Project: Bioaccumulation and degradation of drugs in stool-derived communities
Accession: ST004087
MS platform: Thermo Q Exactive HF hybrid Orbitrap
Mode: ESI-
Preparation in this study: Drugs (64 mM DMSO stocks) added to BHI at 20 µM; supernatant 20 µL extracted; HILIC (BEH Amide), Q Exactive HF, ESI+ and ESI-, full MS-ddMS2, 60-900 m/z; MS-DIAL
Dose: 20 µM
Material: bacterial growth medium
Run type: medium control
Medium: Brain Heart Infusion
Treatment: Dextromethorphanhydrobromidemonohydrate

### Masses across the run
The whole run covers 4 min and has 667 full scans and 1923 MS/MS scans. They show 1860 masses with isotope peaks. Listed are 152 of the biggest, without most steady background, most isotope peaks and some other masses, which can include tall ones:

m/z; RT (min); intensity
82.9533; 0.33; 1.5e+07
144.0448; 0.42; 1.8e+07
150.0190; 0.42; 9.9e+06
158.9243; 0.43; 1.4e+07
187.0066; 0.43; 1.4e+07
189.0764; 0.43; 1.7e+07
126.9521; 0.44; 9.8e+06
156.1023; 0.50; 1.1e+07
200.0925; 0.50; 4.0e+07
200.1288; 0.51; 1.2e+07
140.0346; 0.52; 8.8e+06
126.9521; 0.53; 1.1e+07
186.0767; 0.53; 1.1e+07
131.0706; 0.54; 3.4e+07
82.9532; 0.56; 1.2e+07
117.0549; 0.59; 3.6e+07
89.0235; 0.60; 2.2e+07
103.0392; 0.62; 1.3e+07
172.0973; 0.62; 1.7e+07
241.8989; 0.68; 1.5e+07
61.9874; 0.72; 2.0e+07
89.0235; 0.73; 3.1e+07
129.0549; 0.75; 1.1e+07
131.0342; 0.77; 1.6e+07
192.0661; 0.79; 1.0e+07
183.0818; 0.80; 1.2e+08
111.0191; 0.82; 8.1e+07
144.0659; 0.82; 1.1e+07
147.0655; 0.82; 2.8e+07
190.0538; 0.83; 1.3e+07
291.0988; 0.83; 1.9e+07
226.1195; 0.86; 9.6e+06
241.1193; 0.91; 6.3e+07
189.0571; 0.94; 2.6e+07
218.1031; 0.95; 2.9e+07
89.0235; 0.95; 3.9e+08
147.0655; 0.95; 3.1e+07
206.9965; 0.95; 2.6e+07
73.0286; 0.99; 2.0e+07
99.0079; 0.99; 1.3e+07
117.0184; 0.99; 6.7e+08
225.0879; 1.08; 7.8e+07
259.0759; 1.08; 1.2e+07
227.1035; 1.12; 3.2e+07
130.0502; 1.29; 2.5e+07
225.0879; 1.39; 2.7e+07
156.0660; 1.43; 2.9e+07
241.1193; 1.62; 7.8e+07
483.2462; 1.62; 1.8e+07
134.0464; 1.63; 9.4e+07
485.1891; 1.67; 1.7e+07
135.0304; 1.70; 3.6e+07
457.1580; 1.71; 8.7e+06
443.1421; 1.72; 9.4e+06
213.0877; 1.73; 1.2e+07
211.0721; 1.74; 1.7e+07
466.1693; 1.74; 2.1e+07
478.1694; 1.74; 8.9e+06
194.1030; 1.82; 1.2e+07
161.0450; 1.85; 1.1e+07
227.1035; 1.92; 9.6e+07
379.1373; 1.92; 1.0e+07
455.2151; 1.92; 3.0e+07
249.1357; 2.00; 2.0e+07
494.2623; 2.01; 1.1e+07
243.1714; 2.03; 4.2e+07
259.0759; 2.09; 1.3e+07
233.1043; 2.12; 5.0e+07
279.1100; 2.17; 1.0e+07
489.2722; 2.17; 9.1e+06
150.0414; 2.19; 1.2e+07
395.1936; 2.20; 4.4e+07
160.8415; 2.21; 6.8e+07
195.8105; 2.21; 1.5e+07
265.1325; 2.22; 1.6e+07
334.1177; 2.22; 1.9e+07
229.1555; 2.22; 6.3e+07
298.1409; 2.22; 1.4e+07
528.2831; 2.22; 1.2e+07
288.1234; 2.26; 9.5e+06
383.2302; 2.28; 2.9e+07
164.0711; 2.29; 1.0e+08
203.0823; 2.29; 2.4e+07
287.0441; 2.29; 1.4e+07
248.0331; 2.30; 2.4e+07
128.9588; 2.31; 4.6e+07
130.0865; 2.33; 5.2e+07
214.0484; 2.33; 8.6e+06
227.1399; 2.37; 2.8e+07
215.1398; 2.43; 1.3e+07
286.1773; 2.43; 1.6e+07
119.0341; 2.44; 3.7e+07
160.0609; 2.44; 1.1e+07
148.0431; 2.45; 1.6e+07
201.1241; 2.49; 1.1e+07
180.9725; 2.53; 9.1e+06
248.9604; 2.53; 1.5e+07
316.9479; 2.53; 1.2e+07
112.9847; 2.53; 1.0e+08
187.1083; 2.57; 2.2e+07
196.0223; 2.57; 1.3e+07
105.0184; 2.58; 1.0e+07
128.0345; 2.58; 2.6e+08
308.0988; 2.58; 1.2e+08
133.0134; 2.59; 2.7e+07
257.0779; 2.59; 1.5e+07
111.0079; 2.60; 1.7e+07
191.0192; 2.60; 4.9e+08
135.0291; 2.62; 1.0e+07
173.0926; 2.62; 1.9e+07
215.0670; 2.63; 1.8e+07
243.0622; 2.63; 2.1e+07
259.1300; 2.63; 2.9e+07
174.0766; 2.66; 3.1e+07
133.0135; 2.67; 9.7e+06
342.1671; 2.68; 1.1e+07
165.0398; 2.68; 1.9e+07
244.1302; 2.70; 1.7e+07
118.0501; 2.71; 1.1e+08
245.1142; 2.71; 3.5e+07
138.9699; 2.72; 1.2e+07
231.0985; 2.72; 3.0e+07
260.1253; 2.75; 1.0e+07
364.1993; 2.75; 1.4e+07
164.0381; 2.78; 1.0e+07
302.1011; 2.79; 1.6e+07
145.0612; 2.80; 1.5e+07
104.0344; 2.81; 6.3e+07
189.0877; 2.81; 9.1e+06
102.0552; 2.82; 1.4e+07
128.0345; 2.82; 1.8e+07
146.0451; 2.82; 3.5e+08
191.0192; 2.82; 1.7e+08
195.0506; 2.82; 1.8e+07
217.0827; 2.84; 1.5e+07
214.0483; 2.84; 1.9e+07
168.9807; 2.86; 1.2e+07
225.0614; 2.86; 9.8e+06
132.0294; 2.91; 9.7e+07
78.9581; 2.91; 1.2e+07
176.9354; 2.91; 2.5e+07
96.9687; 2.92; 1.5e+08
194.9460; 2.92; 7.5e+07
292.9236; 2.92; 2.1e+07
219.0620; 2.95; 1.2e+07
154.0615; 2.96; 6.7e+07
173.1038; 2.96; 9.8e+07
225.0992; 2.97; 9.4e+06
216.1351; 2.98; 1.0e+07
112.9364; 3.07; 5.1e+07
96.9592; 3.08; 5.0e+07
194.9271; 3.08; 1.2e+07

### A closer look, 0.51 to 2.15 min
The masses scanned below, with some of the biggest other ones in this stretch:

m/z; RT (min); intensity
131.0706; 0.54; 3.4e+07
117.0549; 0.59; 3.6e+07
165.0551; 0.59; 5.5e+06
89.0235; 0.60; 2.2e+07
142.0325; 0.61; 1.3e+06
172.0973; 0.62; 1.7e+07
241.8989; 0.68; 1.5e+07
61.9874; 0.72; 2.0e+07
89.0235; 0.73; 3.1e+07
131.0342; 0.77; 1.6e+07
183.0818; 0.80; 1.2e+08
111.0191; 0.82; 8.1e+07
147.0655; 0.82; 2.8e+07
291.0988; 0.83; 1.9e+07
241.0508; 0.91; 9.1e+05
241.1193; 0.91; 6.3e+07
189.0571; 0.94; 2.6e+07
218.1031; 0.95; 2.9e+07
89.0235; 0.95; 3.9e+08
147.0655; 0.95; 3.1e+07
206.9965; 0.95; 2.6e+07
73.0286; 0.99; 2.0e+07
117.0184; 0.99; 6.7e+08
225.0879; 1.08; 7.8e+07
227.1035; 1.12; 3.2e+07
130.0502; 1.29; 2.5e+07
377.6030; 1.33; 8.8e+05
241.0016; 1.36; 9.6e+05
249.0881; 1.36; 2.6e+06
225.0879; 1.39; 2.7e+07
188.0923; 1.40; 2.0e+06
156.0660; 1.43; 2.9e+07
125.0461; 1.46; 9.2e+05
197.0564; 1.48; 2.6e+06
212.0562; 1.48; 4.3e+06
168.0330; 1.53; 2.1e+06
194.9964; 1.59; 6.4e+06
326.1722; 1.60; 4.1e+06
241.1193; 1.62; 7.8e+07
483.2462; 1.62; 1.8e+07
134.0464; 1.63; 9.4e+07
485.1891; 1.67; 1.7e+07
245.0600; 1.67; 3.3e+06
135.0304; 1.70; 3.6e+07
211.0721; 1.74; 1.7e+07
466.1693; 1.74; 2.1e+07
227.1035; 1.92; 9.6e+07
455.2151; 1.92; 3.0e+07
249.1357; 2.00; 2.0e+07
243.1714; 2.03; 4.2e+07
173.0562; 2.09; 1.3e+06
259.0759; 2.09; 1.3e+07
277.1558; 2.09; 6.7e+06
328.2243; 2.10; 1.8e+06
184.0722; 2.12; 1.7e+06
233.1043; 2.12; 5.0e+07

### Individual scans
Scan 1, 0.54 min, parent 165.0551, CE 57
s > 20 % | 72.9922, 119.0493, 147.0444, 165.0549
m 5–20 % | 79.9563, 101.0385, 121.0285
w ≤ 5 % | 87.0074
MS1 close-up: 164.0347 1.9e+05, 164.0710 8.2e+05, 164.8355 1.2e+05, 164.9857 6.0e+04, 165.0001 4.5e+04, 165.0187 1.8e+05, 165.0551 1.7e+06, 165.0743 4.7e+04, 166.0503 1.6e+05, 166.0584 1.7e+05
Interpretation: Composition C9H9O3-; not identified further. (p = 1.00).
Annotated peaks:
165.0549 precursor
147.0444 C9H7O2- loss of H2O
121.0285 C7H5O2- loss of C2H4O
119.0493 C8H7O- loss of CH2O2
101.0385 C8H5- loss of CH2O2 + H2O
72.9922 C2HO3- loss of C7H8

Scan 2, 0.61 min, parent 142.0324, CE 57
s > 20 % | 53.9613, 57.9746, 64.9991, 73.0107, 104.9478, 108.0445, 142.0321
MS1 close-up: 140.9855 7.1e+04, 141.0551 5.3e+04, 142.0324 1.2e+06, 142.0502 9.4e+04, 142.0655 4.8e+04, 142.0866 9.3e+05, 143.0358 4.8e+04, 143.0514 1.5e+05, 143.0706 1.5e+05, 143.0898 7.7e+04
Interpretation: Composition C6H8NOS-; not identified further. (p = 0.94).
Annotated peaks:
142.0321 precursor
108.0445 C6H6NO- loss of H2S
73.0107 C3H5S- loss of C3H3NO
57.9746 CNS- loss of C5H8O

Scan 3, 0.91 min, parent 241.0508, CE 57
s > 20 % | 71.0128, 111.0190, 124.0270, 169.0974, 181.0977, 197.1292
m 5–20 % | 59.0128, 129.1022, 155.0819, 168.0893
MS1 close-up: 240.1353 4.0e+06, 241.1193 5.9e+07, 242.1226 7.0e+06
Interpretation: No formula scored well. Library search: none. The spectrum may be mixed.

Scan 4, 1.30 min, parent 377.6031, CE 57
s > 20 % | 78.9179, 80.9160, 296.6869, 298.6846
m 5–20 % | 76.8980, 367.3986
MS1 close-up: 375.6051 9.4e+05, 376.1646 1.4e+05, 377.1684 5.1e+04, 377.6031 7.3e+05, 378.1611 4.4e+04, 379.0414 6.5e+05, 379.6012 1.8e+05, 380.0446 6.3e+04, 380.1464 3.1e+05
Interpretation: Reads as inorganic or metal-containing ion. (p = 0.80)

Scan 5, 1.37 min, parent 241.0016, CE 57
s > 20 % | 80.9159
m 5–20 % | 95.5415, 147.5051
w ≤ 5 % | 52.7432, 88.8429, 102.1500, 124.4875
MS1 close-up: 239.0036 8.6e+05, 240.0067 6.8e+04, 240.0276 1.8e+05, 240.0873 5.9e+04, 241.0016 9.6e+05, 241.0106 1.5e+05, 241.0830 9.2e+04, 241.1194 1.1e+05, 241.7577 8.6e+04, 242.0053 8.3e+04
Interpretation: Composition C6H9O8S-; not identified further. This ion alone may not settle the call. Some main peaks are unassigned, so the spectrum may be mixed.

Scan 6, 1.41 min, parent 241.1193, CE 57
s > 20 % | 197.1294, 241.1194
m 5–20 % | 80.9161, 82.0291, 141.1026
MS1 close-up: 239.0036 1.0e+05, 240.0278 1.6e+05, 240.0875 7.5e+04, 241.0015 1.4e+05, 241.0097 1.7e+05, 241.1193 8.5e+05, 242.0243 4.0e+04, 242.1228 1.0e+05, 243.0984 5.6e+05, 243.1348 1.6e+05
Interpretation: Ion C11H17N2O4-, likely [M-H]- of C11H18N2O4; structure open. (p = 0.99).
Annotated peaks:
241.1194 precursor
197.1294 C10H17N2O2- loss of CO2
141.1026 C7H13N2O- loss of C4H4O3
82.0291 C4H4NO- loss of C7H13NO3
Candidates for C11H18N2O4 [M-H]-, with the chance of each:
Pyroglutamylleucine, CC(C)CC(NC(=O)C1CCC(=O)N1)C(=O)O: 29%
PyroglutamylIsoleucine, CCC(C)C(NC(=O)C1CCC(=O)N1)C(=O)O: 11%
other: 60%

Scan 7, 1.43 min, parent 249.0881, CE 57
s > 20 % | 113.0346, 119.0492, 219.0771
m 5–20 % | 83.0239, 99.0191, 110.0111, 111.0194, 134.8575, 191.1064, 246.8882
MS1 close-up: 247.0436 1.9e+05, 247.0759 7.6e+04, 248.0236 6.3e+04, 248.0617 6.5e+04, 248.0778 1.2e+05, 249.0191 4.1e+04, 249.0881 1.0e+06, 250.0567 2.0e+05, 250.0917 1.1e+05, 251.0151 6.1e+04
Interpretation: Composition C12H13N2O4-; not identified further. (p = 0.99).
Annotated peaks:
219.0771 C11H11N2O3- loss of CH2O
119.0492 C8H7O- loss of C4H6N2O3
113.0346 C4H5N2O2- loss of C8H8O2
111.0194 C4H3N2O2- loss of C8H10O2
99.0191 C3H3N2O2- loss of C9H10O2
83.0239 C3H3N2O- loss of C9H10O3

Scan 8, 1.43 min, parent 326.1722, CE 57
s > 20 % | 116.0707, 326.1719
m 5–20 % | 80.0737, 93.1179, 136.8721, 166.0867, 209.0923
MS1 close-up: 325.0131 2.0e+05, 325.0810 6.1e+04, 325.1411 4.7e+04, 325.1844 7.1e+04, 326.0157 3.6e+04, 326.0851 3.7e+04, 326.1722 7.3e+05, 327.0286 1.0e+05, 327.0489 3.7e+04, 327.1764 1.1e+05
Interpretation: Composition C15H24N3O5-; not identified further. (p = 0.95).
Annotated peaks:
326.1719 precursor
209.0923 C10H13N2O3- loss of C5H11NO2
166.0867 C9H12NO2- loss of C6H12N2O3
116.0707 C5H10NO2-

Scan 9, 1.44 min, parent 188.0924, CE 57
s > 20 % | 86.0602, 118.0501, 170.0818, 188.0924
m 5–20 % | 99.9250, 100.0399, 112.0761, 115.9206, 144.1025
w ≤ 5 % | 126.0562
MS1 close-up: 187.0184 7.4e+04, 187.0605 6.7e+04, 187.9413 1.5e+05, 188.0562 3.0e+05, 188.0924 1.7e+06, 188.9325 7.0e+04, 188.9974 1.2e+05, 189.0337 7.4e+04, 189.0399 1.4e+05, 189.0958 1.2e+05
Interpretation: Ion C8H14NO4-, likely [M-H]- of C8H15NO4; structure open. (p = 0.99).
Annotated peaks:
188.0924 precursor
170.0818 C8H12NO3- loss of H2O
144.1025 C7H14NO2- loss of CO2
126.0562 C6H8NO2- loss of C2H6O2
118.0501 C4H8NO3- loss of C4H6O
112.0761 C6H10NO- loss of C2H4O3
100.0399 C4H6NO2- loss of C4H8O2
86.0602 C4H8NO- loss of C4H6O3
Candidates for C8H15NO4 [M-H]-, with the chance of each:
2 -(Butylamido)-4-hydroxybutanoic acid, CCCC(=O)NC(CCO)C(=O)O: 20%
4-hydroxy-2-(2-methylpropanoylamino)butanoic acid, CC(C)C(=O)NC(CCO)C(=O)O (in silico): 3%
other: 77%

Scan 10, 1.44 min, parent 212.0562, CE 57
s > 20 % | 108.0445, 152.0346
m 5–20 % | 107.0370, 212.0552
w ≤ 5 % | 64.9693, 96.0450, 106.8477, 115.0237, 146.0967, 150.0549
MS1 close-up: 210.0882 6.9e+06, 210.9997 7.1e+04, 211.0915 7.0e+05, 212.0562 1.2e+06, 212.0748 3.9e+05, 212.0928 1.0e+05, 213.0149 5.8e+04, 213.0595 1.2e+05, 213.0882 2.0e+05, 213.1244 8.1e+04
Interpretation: Composition C9H10NO5-; not identified further. (p = 0.99).
Annotated peaks:
212.0552 precursor
152.0346 C7H6NO3- loss of C2H4O2
150.0549 C8H8NO2- loss of CH2O3
108.0445 C6H6NO- loss of C3H4O4

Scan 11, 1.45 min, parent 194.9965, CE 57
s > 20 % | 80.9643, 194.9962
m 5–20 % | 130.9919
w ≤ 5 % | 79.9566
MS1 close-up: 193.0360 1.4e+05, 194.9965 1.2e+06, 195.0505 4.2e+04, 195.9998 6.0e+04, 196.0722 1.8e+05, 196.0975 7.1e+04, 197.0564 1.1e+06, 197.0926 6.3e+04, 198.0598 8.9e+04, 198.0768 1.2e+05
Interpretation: Ion C5H7O6S-, likely [M-H]- of C5H8O6S; structure open. (p = 0.99).
Annotated peaks:
194.9962 precursor
80.9643 HO3S- loss of C5H6O3
Candidates for C5H8O6S [M-H]-, with the chance of each:
O=C(O)C(=O)CCCS(=O)(=O)O (in silico): 7%
2-oxo-4-sulfopentanoic acid, CC(CC(=O)C(=O)O)S(=O)(=O)O: 5%
COC(=O)C(=O)CCS(=O)(=O)O (in silico): 3%
other: 85%

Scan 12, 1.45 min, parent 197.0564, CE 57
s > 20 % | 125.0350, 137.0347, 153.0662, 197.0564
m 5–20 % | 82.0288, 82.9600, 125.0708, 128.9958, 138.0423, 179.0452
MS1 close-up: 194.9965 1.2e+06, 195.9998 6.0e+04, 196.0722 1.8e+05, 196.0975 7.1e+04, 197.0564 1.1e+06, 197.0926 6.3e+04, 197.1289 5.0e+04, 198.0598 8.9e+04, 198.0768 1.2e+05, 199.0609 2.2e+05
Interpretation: Composition C8H9N2O4-; not identified further. (p = 1.00).
Annotated peaks:
197.0564 precursor
179.0452 C8H7N2O3- loss of H2O
153.0662 C7H9N2O2- loss of CO2
137.0347 C6H5N2O2- loss of C2H4O2
125.0708 C6H9N2O- loss of C2O3
125.0350 C5H5N2O2- loss of C3H4O2
82.0288 C4H4NO- loss of C4H5NO3

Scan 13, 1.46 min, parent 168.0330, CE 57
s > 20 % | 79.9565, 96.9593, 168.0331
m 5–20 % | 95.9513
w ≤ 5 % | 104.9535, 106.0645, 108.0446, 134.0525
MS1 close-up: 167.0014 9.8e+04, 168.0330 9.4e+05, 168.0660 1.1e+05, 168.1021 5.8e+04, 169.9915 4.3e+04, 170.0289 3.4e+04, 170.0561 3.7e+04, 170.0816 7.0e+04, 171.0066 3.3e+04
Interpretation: Ion C4H10NO4S-, likely [M-H]- of C4H11NO4S; structure open. (p = 1.00).
Annotated peaks:
168.0331 precursor
96.9593 HO4S- loss of C4H9N
Candidates for C4H11NO4S [M-H]-, with the chance of each:
[2-(dimethylamino)ethoxy]sulfonic acid, CN(C)CCOS(=O)(=O)O: 18%
2-(ethylamino)ethyl hydrogen sulfate, CCNCCOS(=O)(=O)O: 7%
(2-amino-2-methylpropyl) hydrogen sulfate, CC(C)(N)COS(=O)(=O)O: 3%
other: 72%

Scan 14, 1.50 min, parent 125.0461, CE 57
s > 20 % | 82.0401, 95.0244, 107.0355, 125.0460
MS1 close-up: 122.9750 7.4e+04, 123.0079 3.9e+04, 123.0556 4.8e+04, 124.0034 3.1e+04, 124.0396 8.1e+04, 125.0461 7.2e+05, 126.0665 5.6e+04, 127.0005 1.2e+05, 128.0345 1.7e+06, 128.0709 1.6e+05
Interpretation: Ion C4H5N4O-, likely [M-H]- of C4H6N4O; structure open. (p = 0.96).
Annotated peaks:
125.0460 precursor
107.0355 C4H3N4- loss of H2O
82.0401 C3H4N3- loss of HNCO
Candidates for C4H6N4O [M-H]-, with the chance of each:
5-Aminoimidazole-4-carboxamide, NC(=O)c1nc[nH]c1N: 48%
other: 52%

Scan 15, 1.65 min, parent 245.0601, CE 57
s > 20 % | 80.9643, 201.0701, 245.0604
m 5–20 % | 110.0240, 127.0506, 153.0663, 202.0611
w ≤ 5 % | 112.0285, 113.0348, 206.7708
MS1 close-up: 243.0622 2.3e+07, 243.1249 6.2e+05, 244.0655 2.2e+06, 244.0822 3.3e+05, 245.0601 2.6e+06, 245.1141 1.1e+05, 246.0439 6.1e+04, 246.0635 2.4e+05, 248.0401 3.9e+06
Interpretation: Level 4: C9H13N2O4S-.
Annotated peaks:
245.0604 precursor
201.0701 C8H13N2O2S- loss of CO2
153.0663 C7H9N2O2- loss of C2H4O2S
127.0506 C5H7N2O2- loss of C4H6O2S
113.0348 C4H5N2O2- loss of C5H8O2S
110.0240 C5H4NO2- loss of C4H9NO2S
80.9643 HO3S- loss of C9H12N2O

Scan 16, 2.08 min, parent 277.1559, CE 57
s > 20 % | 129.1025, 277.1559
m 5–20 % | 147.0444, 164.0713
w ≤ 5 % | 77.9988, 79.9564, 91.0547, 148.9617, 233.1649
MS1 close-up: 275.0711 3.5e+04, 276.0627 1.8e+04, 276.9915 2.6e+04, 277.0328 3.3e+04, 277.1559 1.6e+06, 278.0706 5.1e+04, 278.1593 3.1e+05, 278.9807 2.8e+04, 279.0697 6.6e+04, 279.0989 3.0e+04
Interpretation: Composition C15H21N2O3-; not identified further. (p = 1.00).
Annotated peaks:
277.1559 precursor
233.1649 C14H21N2O- loss of CO2
164.0713 C9H10NO2- loss of C6H11NO
147.0444 C9H7O2- loss of C6H14N2O
129.1025 C6H13N2O- loss of C9H8O2
91.0547 C7H7- loss of C8H14N2O3
77.9988 C4NO- loss of C11H21NO2

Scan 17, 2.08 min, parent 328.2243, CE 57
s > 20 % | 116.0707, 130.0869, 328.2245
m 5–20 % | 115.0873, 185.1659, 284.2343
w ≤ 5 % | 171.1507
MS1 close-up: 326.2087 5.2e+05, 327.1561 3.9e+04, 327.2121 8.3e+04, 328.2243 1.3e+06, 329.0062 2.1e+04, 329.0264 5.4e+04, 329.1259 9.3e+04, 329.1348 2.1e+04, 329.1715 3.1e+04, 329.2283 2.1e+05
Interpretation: Ion C16H30N3O4-, likely [M-H]- of C16H31N3O4; structure open. (p = 0.99).
Annotated peaks:
328.2245 precursor
284.2343 C15H30N3O2- loss of CO2
185.1659 C10H21N2O- loss of C6H9NO3
130.0869 C6H12NO2- loss of C10H18N2O2
116.0707 C5H10NO2-
115.0873 C5H11N2O-
Candidates for C16H31N3O4 [M-H]-, with the chance of each:
Val-Ile-Val, CCC(C)C(NC(=O)C(N)C(C)C)C(=O)NC(C(=O)O)C(C)C: 4%
Val-Val-Ile, CCC(C)C(NC(=O)C(NC(=O)C(N)C(C)C)C(C)C)C(=O)O: 3%
Val-Leu-Val, CC(C)CC(NC(=O)C(N)C(C)C)C(=O)NC(C(=O)O)C(C)C: 3%
other: 90%

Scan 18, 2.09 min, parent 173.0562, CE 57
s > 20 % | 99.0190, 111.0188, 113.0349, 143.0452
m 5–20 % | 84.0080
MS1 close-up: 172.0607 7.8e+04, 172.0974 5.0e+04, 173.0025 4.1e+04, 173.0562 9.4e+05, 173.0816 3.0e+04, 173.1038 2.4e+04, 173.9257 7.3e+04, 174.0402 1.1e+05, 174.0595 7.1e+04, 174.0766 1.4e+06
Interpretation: Composition C6H9N2O4-; not identified further. (p = 1.00).
Annotated peaks:
143.0452 C5H7N2O3- loss of CH2O
113.0349 C4H5N2O2- loss of C2H4O2
111.0188 C4H3N2O2- loss of C2H6O2
99.0190 C3H3N2O2- loss of C3H6O2
84.0080 C3H2NO2- loss of C3H7NO2

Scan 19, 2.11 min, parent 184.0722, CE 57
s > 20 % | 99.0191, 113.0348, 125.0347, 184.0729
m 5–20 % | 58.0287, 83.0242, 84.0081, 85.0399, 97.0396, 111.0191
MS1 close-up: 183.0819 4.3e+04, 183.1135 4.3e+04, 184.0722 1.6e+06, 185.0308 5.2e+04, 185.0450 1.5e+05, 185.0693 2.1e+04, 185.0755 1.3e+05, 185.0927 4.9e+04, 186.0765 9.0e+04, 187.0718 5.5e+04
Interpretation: Composition C7H10N3O3-; not identified further. (p = 1.00).
Annotated peaks:
184.0729 precursor
125.0347 C5H5N2O2- loss of C2H5NO
113.0348 C4H5N2O2- loss of C3H5NO
111.0191 C4H3N2O2- loss of C3H7NO
99.0191 C3H3N2O2- loss of C4H7NO
97.0396 C4H5N2O- loss of C3H5NO2
85.0399 C3H5N2O- loss of C4H5NO2
84.0081 C3H2NO2- loss of C4H8N2O
83.0242 C3H3N2O- loss of C4H7NO2
58.0287 C2H4NO- loss of C5H6N2O2

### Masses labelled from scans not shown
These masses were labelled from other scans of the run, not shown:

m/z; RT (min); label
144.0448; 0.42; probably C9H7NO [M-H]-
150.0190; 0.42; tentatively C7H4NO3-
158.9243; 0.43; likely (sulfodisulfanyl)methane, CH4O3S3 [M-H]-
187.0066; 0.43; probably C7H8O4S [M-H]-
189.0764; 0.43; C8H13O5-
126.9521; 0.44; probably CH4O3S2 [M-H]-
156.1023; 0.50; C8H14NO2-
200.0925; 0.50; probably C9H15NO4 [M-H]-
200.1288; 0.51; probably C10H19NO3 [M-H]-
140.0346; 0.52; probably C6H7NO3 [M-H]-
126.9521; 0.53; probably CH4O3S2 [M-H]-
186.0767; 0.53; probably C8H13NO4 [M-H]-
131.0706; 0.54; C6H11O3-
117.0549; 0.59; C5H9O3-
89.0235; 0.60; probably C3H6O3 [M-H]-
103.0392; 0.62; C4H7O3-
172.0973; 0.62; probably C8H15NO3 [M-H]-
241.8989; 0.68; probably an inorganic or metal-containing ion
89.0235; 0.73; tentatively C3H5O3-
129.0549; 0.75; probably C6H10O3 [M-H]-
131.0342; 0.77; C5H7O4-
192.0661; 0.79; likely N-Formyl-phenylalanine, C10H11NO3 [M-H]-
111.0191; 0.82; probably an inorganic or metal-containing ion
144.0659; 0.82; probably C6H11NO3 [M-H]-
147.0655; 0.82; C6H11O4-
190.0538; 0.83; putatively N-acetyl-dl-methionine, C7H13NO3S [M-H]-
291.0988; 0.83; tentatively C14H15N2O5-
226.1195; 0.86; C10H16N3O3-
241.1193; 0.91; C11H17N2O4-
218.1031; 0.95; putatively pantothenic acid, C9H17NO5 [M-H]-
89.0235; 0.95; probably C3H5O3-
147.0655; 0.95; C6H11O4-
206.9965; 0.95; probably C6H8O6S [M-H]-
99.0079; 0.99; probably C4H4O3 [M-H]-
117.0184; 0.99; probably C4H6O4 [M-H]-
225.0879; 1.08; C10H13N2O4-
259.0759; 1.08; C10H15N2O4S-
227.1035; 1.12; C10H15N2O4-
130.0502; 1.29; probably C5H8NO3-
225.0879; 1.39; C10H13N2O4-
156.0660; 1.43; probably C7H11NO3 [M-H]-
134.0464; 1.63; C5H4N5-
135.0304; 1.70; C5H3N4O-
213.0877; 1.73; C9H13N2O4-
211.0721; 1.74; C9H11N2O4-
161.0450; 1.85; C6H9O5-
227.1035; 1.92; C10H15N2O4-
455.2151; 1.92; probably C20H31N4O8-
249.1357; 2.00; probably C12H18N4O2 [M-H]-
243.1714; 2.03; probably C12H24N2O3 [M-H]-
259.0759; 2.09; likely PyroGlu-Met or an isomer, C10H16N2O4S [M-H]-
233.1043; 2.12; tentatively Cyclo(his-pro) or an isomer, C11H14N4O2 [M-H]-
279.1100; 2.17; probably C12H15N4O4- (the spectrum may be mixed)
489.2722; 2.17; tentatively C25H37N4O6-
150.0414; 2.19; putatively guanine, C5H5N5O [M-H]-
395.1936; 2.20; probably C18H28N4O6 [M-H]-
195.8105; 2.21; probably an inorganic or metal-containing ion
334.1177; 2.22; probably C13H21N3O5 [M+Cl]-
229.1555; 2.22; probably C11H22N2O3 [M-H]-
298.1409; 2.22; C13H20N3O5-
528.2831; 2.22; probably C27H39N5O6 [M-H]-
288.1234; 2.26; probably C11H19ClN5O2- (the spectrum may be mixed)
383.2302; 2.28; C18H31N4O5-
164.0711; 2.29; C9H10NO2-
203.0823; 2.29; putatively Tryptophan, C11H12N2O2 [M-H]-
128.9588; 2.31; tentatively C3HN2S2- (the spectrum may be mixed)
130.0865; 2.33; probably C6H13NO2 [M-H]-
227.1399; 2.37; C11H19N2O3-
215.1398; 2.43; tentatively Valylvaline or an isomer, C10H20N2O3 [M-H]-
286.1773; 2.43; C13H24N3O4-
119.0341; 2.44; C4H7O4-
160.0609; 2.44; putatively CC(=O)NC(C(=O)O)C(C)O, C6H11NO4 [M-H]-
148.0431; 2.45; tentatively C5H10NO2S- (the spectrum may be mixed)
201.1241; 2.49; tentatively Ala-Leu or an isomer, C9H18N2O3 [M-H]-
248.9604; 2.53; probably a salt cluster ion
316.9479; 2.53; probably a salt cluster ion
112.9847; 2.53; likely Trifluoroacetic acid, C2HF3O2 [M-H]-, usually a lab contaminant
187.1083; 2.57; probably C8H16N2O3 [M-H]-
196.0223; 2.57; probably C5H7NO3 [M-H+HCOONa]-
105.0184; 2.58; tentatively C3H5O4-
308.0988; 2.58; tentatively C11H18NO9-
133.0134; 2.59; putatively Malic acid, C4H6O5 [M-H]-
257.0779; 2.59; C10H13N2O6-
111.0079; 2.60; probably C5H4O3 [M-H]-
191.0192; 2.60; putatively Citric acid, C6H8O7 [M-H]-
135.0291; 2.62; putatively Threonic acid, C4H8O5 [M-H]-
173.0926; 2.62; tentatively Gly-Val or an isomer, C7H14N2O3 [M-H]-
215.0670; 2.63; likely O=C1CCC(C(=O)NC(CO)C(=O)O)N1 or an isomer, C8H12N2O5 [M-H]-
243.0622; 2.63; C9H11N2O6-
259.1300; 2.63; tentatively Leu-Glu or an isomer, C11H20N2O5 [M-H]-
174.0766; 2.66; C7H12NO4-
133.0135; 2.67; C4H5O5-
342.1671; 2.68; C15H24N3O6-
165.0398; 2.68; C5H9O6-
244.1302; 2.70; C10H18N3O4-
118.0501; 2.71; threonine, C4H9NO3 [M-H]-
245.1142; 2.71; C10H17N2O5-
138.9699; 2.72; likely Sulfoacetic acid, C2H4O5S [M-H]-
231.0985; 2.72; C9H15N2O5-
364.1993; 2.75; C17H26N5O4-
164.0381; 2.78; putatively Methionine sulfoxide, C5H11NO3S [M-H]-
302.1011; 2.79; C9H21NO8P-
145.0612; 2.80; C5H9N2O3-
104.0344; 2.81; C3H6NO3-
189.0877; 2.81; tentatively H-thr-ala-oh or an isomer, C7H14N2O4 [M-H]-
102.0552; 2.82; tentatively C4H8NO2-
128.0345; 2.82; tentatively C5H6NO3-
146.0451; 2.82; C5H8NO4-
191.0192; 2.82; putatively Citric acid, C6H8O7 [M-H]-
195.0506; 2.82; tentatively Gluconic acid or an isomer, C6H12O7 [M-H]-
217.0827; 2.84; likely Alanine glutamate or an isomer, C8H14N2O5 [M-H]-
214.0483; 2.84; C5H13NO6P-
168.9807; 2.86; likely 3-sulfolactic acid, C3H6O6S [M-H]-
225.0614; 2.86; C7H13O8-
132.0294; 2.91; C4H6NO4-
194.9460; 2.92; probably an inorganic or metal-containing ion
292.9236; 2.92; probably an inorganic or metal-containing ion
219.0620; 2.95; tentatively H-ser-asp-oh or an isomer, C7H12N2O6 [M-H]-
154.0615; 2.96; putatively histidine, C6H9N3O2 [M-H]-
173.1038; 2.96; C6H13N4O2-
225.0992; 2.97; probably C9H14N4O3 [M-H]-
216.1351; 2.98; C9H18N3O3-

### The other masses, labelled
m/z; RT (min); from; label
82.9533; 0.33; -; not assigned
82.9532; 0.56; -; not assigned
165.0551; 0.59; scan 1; C9H9O3-
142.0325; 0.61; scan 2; C6H8NOS-
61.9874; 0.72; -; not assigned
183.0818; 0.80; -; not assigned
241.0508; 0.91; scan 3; not assigned
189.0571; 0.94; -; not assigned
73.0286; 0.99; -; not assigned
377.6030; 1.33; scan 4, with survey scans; probably an isotope peak of 375.6050
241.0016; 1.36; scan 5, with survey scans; probably an isotope peak of 239.0036, and not the ion that its scan alone suggests
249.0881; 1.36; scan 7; C12H13N2O4-
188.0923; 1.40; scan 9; probably C8H15NO4 [M-H]-
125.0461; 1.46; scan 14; probably C4H6N4O [M-H]-
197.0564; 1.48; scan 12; C8H9N2O4-
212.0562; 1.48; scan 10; C9H10NO5-
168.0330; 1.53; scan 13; probably C4H11NO4S [M-H]-
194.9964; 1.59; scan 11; probably C5H8O6S [M-H]-
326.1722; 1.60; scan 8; C15H24N3O5-
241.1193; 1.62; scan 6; probably C11H18N2O4 [M-H]-
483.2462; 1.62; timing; probably [2M-H]- of the molecule that gives 241.1193 (C11H18N2O4)
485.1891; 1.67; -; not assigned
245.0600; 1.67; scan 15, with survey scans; probably an isotope peak of 243.0621, and not the ion that its scan alone suggests
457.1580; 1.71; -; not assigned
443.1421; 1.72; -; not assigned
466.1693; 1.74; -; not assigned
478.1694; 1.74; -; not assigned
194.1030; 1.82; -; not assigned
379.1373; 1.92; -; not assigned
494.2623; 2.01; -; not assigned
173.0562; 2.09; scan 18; C6H9N2O4-
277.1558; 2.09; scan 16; C15H21N2O3-
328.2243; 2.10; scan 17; probably C16H31N3O4 [M-H]-
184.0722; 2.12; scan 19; C7H10N3O3-
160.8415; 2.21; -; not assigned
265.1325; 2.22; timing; probably [M+Cl]- of the molecule that gives 229.1555 (C11H22N2O3)
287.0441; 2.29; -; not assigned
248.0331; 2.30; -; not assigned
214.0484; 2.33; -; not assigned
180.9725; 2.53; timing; probably [M-H+HCOONa]- of the molecule that gives 112.9847 (likely Trifluoroacetic acid), usually a lab contaminant
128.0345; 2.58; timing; probably [M-H]- of the molecule that gives 196.0223 (C5H7NO3)
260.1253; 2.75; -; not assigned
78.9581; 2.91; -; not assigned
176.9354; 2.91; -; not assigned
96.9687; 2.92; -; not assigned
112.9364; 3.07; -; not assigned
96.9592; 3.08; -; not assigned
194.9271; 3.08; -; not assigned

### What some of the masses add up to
- At 1.62 min, 2 masses probably come from one molecule, C11H18N2O4: 241.1193 [M-H]- and 483.2462 [2M-H]-.
- At 2.22 min, 2 masses probably come from one molecule, C11H22N2O3: 229.1555 [M-H]- and 265.1325 [M+Cl]-.
- At 2.53 min, 2 masses probably come from one molecule, likely Trifluoroacetic acid (C2HF3O2), usually a lab contaminant: 112.9847 [M-H]- and 180.9725 [M-H+HCOONa]-.
- At 2.57 min, 2 masses probably come from one molecule, C5H7NO3: 196.0223 [M-H+HCOONa]- and 128.0345 [M-H]-.